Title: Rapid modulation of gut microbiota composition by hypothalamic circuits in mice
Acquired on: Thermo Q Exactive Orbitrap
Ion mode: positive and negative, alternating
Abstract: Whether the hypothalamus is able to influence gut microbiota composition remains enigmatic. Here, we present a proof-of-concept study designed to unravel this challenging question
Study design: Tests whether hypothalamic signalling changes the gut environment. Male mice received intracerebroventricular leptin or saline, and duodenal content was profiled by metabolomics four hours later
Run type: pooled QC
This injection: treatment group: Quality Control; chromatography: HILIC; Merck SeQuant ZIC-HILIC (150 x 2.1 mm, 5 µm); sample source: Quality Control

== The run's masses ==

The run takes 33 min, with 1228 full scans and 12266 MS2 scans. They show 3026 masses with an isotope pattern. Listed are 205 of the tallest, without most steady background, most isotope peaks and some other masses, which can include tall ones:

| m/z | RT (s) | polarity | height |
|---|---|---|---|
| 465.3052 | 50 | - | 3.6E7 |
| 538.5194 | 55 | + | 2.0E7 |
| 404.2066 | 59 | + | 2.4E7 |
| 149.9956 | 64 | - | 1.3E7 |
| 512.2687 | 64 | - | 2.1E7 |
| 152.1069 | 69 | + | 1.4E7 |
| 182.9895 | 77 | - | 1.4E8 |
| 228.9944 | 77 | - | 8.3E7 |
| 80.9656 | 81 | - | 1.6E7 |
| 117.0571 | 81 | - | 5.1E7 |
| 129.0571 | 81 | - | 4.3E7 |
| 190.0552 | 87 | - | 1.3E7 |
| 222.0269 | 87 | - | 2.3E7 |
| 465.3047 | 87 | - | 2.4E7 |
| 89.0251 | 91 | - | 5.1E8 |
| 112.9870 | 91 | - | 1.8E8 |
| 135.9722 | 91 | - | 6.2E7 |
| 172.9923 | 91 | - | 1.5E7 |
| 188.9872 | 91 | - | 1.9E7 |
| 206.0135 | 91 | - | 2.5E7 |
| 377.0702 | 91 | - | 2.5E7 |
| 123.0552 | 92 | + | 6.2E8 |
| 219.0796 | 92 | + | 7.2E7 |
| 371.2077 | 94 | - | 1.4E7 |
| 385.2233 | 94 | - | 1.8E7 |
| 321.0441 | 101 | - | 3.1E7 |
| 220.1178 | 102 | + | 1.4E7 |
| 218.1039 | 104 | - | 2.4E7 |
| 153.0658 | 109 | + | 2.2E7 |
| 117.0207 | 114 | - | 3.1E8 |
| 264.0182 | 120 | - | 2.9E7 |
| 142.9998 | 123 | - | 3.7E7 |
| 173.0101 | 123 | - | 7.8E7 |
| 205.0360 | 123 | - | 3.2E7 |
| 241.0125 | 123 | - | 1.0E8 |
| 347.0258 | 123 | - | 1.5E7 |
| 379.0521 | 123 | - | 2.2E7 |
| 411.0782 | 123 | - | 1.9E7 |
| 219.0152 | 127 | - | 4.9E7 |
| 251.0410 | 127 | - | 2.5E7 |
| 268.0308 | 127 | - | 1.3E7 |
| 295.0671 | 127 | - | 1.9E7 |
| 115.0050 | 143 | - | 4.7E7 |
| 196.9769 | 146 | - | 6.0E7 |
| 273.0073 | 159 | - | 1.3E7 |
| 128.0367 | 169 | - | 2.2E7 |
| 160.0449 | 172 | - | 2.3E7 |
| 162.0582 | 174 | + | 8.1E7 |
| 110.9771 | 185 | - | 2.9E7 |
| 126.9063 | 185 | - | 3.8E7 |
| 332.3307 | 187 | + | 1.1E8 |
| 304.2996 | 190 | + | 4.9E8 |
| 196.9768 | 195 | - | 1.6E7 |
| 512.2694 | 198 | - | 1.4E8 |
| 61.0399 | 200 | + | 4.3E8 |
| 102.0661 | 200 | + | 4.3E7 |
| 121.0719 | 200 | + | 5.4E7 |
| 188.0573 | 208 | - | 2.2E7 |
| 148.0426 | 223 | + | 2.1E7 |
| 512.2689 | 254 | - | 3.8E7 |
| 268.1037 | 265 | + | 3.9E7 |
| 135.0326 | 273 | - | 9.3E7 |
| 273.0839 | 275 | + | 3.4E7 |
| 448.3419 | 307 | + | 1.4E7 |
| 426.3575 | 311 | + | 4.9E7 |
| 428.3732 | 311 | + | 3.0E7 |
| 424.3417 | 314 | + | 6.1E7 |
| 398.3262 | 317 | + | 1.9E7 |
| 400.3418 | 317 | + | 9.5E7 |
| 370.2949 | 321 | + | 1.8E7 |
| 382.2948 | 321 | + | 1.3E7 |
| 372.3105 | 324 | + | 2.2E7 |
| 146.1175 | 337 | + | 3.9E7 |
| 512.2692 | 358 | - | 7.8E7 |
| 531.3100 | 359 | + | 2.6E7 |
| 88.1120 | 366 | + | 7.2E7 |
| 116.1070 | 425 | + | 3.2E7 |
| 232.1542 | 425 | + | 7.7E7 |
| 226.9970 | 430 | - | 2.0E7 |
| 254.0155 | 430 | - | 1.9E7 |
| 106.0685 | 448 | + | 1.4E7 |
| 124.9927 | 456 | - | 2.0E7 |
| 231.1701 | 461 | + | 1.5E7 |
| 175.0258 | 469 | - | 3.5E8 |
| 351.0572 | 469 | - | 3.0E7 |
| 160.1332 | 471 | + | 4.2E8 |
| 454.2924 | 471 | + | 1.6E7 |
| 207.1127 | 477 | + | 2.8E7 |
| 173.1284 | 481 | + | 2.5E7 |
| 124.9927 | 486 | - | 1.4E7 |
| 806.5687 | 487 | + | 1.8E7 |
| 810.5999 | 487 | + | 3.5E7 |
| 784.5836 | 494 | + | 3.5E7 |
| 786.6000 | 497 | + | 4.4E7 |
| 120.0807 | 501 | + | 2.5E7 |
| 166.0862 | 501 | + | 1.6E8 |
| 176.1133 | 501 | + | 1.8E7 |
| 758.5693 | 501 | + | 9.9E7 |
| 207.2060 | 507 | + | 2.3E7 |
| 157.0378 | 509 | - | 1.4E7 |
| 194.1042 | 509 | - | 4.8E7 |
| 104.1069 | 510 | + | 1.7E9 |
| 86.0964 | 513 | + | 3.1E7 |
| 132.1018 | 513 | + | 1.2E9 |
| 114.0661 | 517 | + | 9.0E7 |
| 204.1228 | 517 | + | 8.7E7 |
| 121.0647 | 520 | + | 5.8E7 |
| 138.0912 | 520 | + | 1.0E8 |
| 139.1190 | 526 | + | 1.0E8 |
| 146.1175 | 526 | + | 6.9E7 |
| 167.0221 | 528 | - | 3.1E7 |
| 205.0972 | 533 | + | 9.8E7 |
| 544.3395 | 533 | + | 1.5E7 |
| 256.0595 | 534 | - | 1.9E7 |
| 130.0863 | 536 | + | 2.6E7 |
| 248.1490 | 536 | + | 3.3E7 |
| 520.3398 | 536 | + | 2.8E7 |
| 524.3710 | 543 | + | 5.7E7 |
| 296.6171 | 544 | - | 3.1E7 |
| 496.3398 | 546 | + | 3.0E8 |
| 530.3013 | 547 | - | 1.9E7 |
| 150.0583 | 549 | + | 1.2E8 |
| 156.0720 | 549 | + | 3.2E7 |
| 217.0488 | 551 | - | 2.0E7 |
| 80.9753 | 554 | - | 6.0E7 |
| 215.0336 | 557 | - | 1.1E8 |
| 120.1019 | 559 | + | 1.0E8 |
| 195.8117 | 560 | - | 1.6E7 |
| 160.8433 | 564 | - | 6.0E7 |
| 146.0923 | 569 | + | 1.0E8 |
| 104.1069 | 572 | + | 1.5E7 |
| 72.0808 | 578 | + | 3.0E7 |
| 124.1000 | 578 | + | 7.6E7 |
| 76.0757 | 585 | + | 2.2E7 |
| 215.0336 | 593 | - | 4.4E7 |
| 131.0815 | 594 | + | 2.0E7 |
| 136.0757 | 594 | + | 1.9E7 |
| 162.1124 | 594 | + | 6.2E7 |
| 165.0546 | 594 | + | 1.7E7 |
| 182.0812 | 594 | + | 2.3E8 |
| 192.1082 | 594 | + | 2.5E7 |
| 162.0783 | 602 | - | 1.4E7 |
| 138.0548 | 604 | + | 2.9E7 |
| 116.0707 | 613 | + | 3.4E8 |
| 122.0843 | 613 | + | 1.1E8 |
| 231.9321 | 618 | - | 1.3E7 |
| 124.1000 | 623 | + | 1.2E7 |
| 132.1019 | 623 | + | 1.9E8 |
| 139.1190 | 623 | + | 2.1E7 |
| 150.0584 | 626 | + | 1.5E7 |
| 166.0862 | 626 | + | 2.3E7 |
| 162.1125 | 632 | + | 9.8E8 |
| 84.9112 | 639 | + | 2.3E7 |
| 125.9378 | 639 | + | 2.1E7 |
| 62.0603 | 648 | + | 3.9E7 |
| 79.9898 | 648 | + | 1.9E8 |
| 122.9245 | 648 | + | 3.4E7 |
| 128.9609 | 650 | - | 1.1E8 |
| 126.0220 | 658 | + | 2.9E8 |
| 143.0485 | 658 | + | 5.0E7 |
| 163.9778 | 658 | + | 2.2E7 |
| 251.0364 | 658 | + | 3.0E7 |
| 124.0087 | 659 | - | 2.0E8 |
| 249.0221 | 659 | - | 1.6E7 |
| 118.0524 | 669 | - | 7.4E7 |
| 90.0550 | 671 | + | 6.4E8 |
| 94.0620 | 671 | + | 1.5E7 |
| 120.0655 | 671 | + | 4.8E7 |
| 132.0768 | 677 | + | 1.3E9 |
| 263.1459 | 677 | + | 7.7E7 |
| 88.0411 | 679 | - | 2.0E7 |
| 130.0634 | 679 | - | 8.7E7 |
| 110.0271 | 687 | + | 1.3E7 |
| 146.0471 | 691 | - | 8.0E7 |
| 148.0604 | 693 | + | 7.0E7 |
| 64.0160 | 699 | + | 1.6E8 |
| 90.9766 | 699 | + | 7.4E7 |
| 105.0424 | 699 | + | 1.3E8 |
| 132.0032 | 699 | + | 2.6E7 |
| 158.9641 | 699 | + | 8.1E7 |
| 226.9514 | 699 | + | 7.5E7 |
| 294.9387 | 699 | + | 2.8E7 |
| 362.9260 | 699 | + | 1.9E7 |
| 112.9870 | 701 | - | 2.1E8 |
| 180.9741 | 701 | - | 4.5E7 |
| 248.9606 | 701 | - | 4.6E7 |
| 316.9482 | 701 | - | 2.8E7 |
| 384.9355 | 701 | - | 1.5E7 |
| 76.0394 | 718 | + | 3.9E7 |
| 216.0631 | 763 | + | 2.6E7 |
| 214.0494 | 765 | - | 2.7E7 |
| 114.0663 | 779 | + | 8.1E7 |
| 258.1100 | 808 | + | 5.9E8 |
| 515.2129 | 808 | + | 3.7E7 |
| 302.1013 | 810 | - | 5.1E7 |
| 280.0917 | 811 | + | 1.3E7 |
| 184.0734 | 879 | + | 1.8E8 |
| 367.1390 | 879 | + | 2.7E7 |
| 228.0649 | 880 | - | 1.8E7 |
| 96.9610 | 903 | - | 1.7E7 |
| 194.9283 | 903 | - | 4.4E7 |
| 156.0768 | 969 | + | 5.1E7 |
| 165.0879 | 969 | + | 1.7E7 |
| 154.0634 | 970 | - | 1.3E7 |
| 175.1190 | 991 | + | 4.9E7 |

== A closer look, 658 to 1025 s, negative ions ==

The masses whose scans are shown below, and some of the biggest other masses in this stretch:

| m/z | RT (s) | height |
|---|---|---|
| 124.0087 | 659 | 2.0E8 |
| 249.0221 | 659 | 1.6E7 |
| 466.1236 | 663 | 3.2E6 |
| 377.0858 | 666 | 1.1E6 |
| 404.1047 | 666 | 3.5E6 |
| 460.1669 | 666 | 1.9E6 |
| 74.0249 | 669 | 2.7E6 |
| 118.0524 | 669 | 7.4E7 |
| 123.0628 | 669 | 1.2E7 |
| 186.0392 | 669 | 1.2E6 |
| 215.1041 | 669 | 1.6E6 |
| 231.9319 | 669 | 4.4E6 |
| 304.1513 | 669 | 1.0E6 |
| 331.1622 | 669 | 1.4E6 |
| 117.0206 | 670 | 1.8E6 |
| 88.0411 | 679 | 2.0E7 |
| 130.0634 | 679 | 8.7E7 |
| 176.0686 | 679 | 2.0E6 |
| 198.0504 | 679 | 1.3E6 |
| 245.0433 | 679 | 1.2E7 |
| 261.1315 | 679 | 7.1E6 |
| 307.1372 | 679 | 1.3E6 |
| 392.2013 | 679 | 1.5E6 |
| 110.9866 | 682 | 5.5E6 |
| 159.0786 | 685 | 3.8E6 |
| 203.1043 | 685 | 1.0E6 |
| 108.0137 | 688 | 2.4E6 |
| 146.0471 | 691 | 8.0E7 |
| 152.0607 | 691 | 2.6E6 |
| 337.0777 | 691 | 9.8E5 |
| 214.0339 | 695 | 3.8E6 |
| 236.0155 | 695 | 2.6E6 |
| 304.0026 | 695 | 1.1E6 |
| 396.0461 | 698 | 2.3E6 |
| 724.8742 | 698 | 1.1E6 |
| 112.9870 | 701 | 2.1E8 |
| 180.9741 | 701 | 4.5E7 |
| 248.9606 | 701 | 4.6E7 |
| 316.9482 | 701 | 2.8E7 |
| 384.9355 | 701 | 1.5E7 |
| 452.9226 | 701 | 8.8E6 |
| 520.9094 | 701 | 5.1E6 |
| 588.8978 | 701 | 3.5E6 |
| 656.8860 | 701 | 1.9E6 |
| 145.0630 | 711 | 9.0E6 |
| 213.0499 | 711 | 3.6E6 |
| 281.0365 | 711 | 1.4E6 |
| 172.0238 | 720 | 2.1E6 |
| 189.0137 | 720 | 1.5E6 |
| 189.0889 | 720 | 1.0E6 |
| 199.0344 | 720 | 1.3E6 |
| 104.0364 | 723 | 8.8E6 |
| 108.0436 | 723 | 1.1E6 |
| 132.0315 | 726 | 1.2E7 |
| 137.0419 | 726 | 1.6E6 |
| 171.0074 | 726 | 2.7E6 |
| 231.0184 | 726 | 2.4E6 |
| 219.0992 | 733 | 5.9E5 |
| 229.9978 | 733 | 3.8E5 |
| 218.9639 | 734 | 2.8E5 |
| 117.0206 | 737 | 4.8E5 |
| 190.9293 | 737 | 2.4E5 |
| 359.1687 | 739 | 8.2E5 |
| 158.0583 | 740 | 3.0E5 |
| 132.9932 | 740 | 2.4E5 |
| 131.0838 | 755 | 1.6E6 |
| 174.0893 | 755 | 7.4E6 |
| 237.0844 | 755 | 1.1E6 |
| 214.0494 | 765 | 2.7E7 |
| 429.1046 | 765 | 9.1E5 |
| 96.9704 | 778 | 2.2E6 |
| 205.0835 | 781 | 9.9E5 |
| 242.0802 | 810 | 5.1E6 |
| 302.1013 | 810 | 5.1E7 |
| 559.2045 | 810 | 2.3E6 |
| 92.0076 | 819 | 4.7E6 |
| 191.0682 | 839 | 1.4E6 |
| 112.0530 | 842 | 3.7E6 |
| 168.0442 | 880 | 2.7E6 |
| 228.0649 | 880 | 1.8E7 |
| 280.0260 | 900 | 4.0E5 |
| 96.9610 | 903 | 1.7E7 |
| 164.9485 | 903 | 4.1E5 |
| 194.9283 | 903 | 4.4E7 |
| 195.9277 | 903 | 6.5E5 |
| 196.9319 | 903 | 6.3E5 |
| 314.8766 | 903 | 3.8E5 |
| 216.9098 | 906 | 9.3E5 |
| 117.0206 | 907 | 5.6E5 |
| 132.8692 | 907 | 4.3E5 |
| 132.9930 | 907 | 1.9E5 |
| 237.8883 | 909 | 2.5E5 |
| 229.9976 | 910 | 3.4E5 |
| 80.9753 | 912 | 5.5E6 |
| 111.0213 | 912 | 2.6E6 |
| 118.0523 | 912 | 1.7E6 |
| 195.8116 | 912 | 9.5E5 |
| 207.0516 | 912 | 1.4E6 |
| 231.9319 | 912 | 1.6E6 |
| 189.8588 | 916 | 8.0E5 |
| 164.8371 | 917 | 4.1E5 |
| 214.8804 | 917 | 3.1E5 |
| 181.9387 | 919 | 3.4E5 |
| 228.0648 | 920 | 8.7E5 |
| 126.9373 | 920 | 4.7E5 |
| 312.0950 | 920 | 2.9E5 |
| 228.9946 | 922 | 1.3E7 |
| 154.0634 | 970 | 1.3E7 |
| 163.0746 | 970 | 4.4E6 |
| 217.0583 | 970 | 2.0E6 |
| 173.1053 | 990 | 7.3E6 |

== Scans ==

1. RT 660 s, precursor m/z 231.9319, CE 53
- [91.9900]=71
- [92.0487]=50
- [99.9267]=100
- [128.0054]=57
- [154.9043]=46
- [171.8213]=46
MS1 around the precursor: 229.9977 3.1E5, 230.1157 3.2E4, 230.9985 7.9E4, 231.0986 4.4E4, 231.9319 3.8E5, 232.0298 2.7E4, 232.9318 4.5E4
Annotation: Likely inorganic or metal-containing ion. This scan alone may not settle the call.

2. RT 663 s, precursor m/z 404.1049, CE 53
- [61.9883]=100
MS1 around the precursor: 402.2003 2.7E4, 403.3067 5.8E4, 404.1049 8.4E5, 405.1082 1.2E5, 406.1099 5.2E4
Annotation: Candidate ion formulas, none certain: C12H22NO14-, score 0.55; C15H23N3O6PS-, score 0.21.

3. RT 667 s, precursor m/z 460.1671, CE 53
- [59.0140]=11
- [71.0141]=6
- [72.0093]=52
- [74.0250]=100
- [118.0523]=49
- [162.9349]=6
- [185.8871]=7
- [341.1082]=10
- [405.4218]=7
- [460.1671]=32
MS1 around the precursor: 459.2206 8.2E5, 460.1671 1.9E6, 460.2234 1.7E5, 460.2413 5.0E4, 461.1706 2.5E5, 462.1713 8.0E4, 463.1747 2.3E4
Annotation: By mass alone: 74.0250 C2H4NO2-, 72.0093 C2H2NO2-, 71.0141 C3H3O2-, 59.0140 C2H3O2-. Possible markers: 74.0250 (glycinate).

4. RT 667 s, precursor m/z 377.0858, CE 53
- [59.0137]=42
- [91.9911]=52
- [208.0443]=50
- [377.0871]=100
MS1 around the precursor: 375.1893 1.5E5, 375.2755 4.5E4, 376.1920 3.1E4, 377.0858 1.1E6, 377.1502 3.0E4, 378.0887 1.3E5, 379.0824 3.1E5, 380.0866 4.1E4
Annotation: Tentative composition C12H22ClO11-. This ion alone may not settle the call.
Assigned peaks: 59.0137 C2H3O2-; 377.0871 precursor

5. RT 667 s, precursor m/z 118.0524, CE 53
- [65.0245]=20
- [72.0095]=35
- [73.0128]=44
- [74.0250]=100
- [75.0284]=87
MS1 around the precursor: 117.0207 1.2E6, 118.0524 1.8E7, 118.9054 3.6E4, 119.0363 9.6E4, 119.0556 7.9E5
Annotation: Precursor loses C2H6O to 72.0095. By mass alone: 74.0250 C2H4NO2-, 72.0095 C2H2NO2-. Possible markers: 74.0250 (glycinate).

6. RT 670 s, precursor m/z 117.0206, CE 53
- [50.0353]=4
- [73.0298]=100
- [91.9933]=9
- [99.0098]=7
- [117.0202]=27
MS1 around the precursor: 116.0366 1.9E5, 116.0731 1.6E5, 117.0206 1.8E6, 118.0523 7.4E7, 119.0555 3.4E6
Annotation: Ion formula C5HN4-; adduct and structure open. This ion alone may not settle the call.

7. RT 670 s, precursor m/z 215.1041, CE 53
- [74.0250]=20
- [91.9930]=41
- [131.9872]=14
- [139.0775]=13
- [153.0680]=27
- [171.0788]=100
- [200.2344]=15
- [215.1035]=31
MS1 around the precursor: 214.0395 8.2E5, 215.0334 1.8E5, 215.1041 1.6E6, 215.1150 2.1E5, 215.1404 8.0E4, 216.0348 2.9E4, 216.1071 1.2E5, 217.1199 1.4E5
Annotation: Ion formula C9H15N2O4-; adduct and structure open. This scan alone may not settle the call.

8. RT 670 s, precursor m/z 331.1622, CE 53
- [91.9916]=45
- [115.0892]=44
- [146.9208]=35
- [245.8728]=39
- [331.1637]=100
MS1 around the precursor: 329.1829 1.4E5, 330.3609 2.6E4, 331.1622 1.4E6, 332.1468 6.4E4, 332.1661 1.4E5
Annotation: Ion formula C13H23N4O6-; adduct and structure open. This scan alone may not settle the call.

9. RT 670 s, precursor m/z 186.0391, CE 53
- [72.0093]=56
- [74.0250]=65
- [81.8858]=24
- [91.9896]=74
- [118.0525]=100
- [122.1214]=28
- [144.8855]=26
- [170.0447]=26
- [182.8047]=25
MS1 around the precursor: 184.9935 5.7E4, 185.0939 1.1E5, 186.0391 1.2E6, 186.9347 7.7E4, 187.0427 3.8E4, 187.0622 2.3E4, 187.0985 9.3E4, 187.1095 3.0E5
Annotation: By mass alone: 74.0250 C2H4NO2-, 72.0093 C2H2NO2-. Possible markers: 74.0250 (glycinate).

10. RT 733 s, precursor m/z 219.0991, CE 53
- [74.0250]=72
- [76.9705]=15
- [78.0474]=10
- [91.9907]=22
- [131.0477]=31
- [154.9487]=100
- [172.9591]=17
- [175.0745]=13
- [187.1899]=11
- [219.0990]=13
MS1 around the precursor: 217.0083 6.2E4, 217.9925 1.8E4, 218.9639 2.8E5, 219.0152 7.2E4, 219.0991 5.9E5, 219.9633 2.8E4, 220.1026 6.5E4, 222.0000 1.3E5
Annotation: Tentative composition C8H15N2O5-.

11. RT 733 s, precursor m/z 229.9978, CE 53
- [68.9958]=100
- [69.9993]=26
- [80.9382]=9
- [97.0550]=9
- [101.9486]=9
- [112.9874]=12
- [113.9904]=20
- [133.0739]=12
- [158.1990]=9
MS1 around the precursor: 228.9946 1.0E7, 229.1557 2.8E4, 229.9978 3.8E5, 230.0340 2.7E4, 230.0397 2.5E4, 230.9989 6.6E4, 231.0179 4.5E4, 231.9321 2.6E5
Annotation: Tentative composition C4H3F6O4-. The selected precursor is its M+1 isotope peak.

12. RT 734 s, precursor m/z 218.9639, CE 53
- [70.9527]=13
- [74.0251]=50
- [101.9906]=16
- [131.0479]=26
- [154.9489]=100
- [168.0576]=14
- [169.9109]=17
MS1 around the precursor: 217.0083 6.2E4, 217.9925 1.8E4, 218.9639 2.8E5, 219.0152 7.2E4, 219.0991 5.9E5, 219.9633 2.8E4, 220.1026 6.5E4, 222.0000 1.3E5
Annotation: Tentative composition C3H7O7S2-. This scan alone may not settle the call. Some main peaks are unassigned, so the spectrum may be mixed. The spectrum may be mixed.

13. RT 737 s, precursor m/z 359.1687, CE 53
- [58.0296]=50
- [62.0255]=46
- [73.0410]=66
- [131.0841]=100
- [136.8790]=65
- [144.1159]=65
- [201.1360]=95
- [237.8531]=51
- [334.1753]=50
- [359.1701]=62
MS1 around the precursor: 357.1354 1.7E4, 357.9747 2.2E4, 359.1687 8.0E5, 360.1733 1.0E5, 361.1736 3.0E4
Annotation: Tentative composition C13H23N6O6-.
Assigned peaks: 58.0296 C2H4NO-; 62.0255 CH4NO2-; 73.0410 C2H5N2O-; 201.1360 C8H17N4O2-; 359.1701 precursor

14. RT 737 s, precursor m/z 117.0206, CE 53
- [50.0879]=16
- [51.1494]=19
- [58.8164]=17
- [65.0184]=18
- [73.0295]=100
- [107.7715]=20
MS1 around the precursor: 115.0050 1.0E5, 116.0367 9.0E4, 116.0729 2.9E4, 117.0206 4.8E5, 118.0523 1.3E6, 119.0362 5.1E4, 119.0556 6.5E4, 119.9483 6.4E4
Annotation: Tentative composition C5HN4-. This ion alone may not settle the call.

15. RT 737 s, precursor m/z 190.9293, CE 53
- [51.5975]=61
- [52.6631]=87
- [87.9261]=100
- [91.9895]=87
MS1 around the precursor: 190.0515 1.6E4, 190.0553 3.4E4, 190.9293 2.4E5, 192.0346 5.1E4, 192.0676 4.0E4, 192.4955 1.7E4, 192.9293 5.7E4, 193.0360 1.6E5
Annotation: Likely inorganic or metal-containing ion. This scan alone may not settle the call.

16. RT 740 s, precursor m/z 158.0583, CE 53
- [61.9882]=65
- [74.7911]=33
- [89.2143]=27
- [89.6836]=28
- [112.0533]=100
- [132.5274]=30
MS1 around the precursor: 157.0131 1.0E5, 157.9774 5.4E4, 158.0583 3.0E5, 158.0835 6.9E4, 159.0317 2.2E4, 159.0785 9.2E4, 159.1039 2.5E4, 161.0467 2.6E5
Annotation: Tentative composition C3H13NO4P-.

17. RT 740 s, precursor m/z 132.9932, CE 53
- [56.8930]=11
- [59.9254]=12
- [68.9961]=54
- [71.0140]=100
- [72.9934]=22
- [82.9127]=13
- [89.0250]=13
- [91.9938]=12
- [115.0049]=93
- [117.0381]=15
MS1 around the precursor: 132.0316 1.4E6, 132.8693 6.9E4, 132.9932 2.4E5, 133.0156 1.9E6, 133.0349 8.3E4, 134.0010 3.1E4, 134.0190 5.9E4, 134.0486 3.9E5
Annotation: By mass alone: 71.0140 C3H3O2-. The spectrum may be mixed.

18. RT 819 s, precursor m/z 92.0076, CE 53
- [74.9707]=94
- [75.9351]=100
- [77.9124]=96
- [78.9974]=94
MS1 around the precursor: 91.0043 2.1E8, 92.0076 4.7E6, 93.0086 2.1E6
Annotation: Likely inorganic or metal-containing ion.

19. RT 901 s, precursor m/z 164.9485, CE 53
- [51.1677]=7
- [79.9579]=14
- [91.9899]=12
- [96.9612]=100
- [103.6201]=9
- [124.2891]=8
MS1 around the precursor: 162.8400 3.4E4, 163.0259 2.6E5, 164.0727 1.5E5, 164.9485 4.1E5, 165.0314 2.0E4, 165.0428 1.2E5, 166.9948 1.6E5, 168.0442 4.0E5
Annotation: Likely inorganic or metal-containing ion.

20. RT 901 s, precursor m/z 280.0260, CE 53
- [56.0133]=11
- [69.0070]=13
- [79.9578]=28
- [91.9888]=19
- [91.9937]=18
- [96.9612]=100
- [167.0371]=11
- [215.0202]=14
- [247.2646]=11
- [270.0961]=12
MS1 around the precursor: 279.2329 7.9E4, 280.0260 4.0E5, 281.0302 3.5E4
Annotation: Likely inorganic or metal-containing ion.

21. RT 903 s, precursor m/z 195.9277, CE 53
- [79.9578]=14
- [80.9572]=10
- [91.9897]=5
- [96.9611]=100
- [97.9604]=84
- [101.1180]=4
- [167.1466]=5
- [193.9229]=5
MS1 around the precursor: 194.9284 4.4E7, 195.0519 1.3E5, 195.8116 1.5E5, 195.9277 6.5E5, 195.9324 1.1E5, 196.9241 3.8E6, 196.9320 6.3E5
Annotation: Likely inorganic or metal-containing ion.

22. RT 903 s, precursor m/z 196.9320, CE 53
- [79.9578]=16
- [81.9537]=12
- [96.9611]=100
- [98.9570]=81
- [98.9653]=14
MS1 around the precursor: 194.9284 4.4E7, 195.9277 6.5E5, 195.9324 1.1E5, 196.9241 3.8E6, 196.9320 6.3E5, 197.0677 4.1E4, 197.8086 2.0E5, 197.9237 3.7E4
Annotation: Likely inorganic or metal-containing ion. The spectrum may be mixed.

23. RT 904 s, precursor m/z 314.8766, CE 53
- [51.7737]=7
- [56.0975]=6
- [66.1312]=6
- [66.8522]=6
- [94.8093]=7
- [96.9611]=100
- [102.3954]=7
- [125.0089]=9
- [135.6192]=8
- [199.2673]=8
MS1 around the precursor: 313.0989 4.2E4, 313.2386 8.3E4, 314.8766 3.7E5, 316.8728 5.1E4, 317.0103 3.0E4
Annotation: Likely inorganic or metal-containing ion. This scan alone may not settle the call.

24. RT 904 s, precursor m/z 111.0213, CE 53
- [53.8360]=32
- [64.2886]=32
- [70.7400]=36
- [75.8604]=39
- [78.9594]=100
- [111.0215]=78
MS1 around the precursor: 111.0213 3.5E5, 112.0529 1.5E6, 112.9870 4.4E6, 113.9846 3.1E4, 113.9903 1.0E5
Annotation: Likely inorganic or metal-containing ion. This scan alone may not settle the call.

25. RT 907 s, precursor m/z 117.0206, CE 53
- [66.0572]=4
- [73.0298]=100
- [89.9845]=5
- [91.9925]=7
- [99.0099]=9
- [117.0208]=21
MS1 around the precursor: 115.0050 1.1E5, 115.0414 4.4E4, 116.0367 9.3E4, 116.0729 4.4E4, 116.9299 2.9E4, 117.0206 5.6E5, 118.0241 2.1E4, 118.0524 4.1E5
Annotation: Tentative composition C5HN4-. This ion alone may not settle the call.

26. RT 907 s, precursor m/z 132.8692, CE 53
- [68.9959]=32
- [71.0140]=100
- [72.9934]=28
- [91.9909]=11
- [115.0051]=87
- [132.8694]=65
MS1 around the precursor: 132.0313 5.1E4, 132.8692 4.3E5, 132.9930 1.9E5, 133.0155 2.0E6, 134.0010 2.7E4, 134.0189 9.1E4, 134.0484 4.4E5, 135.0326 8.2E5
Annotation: No annotation. The spectrum may be mixed.

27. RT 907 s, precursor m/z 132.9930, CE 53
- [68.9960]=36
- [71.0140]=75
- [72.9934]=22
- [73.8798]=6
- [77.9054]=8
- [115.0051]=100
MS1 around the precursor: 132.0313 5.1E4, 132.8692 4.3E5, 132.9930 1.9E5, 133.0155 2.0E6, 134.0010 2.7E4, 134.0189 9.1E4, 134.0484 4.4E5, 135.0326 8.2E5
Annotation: By mass alone: 71.0140 C3H3O2-. The spectrum may be mixed.

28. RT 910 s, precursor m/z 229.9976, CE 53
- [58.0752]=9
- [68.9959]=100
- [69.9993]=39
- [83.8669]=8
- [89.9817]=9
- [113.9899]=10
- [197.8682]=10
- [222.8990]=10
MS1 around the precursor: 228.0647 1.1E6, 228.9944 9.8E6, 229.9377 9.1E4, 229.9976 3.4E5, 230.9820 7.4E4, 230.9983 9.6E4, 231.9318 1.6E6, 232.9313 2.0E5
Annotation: Tentative composition C4H3F6O4-. The selected precursor is its M+1 isotope peak.

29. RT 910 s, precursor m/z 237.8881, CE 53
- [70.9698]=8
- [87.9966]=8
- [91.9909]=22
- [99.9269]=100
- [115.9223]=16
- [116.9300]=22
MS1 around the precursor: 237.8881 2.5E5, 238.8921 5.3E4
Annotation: Likely inorganic or metal-containing ion.

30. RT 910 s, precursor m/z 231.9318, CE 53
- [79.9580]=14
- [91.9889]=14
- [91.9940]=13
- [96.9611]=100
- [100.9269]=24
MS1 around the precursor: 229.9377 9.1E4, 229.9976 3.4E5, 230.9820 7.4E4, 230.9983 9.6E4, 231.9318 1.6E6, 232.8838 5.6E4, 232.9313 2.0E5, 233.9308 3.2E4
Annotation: Likely inorganic or metal-containing ion.

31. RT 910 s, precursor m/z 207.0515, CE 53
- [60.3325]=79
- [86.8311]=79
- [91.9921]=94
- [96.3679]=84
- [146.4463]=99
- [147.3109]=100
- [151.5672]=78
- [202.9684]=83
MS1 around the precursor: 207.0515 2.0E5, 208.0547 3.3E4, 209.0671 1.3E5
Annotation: Ion formula C7H11O7-; adduct and structure open. This scan alone may not settle the call. Some main peaks are unassigned, so the spectrum may be mixed.

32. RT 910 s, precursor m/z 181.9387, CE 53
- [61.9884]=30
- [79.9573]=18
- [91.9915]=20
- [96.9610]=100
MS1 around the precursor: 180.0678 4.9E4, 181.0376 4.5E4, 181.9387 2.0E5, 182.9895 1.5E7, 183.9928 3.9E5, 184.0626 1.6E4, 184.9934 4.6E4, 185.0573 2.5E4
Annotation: Likely inorganic or metal-containing ion.

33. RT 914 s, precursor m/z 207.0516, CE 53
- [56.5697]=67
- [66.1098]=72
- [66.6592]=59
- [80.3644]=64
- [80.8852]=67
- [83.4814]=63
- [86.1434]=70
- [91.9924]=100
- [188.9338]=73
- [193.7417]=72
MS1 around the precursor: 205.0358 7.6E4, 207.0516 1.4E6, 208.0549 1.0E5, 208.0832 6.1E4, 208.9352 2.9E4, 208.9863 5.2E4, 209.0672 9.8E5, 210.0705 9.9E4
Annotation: Ion formula C7H11O7-; adduct and structure open. This scan alone may not settle the call. Some main peaks are unassigned, so the spectrum may be mixed.

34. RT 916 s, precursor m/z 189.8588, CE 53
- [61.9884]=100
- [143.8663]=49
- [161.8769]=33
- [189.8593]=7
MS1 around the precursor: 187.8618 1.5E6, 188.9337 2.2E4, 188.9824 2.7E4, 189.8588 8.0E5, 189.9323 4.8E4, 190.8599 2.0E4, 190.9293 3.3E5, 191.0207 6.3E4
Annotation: Likely inorganic or metal-containing ion. This scan alone may not settle the call.

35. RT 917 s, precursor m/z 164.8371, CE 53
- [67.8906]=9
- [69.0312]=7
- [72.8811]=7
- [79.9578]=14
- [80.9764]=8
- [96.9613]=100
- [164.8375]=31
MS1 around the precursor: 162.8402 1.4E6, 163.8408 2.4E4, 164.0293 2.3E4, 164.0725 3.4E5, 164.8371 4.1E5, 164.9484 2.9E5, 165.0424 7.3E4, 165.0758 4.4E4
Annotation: Likely inorganic or metal-containing ion. The spectrum may be mixed.

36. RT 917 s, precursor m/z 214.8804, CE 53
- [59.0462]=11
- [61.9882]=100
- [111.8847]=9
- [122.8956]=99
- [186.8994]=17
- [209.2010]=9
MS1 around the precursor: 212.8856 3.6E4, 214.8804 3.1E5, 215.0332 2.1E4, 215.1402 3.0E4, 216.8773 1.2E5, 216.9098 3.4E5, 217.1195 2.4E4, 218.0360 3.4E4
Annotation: Likely inorganic or metal-containing ion.

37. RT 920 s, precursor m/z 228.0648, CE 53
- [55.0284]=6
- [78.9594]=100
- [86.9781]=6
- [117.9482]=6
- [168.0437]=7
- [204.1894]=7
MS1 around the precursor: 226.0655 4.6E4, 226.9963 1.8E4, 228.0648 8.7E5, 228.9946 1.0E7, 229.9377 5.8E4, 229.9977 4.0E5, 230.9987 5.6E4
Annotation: Candidate ion formulas, none certain: C6H15NO6P-, score 0.19.

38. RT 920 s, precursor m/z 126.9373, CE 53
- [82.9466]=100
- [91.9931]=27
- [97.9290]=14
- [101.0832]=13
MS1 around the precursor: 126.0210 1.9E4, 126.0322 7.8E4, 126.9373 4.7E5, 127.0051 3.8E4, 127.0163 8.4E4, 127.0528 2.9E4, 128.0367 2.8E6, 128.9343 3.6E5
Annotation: Likely inorganic or metal-containing ion.

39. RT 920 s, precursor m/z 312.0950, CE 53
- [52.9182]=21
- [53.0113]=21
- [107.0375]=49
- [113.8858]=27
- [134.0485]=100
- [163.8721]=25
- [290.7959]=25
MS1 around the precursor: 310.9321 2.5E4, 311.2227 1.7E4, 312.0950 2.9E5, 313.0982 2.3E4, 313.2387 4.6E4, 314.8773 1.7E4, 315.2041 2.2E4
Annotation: Tentative composition C11H14N5O6-.
Assigned peaks: 107.0375 C6H5NO-•; 134.0485 C7H6N2O-•

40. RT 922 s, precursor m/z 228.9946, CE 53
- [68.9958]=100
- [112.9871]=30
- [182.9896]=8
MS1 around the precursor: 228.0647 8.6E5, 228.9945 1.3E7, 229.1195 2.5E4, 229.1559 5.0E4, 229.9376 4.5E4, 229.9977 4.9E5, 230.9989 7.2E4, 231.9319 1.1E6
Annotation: Tentative composition C4H3F6O4-.
Assigned peaks: 68.9958 CF3-; 182.9896 C3HF6O2-

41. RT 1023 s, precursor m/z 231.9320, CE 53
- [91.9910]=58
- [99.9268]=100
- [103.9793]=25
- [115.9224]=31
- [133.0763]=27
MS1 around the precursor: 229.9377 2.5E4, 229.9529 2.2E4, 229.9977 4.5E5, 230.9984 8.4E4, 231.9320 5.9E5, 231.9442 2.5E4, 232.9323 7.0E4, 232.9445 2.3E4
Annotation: Likely inorganic or metal-containing ion.

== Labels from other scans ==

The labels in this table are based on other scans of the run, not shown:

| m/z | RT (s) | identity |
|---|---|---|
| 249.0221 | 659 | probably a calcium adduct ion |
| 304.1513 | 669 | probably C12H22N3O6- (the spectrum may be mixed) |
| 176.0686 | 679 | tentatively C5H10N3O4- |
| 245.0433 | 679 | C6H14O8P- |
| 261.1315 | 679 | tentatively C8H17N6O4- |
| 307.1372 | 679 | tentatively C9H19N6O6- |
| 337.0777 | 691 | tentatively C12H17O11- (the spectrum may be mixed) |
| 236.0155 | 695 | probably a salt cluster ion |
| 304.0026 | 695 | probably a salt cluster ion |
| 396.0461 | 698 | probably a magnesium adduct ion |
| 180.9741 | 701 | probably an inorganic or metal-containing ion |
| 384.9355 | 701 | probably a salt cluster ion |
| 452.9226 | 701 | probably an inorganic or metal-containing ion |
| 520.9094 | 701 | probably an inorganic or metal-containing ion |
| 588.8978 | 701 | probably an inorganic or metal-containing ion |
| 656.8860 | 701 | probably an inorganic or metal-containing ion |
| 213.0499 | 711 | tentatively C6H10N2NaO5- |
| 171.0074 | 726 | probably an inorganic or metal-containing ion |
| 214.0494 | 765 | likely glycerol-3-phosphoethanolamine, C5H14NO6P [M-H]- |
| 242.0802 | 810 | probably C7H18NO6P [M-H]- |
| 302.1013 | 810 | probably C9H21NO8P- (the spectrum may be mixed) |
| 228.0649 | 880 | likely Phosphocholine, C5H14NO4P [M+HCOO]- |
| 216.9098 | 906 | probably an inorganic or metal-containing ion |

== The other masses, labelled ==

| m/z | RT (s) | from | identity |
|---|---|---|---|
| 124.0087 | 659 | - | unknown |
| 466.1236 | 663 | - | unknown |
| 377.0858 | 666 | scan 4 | tentatively C12H22ClO11- |
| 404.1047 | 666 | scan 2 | unknown |
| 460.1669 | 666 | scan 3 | unknown |
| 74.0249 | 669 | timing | probably an in-source fragment of the molecule that gives 215.1041 (C9H15N2O4-) |
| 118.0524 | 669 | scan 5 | unknown |
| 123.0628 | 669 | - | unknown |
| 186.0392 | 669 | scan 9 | unknown |
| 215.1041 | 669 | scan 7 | probably C9H15N2O4- |
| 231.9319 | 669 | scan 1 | probably an inorganic or metal-containing ion |
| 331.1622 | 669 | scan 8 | probably C13H23N4O6- |
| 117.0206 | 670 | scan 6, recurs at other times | probably C5HN4- (perhaps background, or a peak's tail) |
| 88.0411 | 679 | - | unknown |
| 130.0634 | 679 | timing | probably [M-H]- of the molecule that gives 176.0686 (tentatively C4H9N3O2) |
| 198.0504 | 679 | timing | probably [M-H+HCOONa]- of the molecule that gives 176.0686 (tentatively C4H9N3O2) |
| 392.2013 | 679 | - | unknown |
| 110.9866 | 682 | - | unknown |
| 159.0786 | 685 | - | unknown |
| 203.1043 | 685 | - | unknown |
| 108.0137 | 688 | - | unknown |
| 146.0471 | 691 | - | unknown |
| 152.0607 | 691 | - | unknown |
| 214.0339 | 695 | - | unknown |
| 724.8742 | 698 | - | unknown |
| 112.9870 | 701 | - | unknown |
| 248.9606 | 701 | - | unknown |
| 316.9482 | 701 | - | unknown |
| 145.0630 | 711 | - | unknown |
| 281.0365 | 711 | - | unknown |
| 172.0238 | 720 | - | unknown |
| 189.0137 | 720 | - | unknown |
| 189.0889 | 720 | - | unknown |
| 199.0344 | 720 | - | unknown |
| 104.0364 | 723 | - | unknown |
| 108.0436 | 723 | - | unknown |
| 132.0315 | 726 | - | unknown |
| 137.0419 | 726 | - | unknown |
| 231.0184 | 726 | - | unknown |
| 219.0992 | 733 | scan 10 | tentatively C8H15N2O5- |
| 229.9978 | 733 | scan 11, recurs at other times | perhaps an isotope peak of C4H3F6O4- (perhaps background, or a peak's tail) |
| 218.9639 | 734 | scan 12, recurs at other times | tentatively C3H7O7S2- (the spectrum may be mixed) (perhaps background, or a peak's tail) |
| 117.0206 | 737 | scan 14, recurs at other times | tentatively C5HN4- (perhaps background, or a peak's tail) |
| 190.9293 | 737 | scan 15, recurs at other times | probably an inorganic or metal-containing ion (perhaps background, or a peak's tail) |
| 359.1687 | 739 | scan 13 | tentatively C13H23N6O6- |
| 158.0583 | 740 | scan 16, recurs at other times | tentatively C3H13NO4P- (perhaps background, or a peak's tail) |
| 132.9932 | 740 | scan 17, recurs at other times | unknown (perhaps background, or a peak's tail) |
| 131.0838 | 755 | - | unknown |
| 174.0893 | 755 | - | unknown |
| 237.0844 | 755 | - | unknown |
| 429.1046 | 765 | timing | probably [2M-H]- of the molecule that gives 214.0494 (likely glycerol-3-phosphoethanolamine) |
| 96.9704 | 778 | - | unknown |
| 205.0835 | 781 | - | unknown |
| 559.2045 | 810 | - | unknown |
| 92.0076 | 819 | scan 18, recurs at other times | probably an inorganic or metal-containing ion (perhaps background, or a peak's tail) |
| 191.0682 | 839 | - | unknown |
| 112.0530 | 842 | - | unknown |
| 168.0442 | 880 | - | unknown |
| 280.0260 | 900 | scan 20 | probably an inorganic or metal-containing ion |
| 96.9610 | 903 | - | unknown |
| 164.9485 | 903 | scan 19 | probably an inorganic or metal-containing ion |
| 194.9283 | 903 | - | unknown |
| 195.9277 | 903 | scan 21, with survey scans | probably an isotope peak of 194.9283 |
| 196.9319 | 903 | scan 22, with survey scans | probably an isotope peak of 194.9283 |
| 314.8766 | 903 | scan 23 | probably an inorganic or metal-containing ion |
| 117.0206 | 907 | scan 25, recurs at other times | tentatively C5HN4- (perhaps background, or a peak's tail) |
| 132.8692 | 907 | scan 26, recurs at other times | unknown (perhaps background, or a peak's tail) |
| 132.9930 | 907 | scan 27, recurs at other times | unknown (perhaps background, or a peak's tail) |
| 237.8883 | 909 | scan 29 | probably an inorganic or metal-containing ion |
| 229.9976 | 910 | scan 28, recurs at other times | perhaps an isotope peak of C4H3F6O4- (perhaps background, or a peak's tail) |
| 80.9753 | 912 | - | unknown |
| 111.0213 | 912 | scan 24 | probably an inorganic or metal-containing ion |
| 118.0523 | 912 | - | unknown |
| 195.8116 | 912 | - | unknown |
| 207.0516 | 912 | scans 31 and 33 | probably C7H11O7- (the spectrum may be mixed) |
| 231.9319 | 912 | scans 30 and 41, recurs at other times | probably an inorganic or metal-containing ion (perhaps background, or a peak's tail) |
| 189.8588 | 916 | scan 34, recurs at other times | probably an inorganic or metal-containing ion (perhaps background, or a peak's tail) |
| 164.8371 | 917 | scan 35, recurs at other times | probably an inorganic or metal-containing ion (perhaps background, or a peak's tail) |
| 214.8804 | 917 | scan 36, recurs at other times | probably an inorganic or metal-containing ion (perhaps background, or a peak's tail) |
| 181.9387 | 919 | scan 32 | probably an inorganic or metal-containing ion |
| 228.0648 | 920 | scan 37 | unknown |
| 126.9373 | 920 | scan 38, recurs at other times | probably an inorganic or metal-containing ion (perhaps background, or a peak's tail) |
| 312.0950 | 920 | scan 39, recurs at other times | tentatively C11H14N5O6- (perhaps background, or a peak's tail) |
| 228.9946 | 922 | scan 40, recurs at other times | tentatively C4H3F6O4- (perhaps background, or a peak's tail) |
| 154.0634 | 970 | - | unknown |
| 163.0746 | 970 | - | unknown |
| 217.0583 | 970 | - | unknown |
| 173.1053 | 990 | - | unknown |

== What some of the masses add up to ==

- At 679 s, 3 masses probably come from one molecule, C4H9N3O2: 176.0686 [M+HCOO]-, 130.0634 [M-H]- and 198.0504 [M-H+HCOONa]-.
- At 765 s, 2 masses probably come from one molecule, likely glycerol-3-phosphoethanolamine (C5H14NO6P): 214.0494 [M-H]- and 429.1046 [2M-H]-.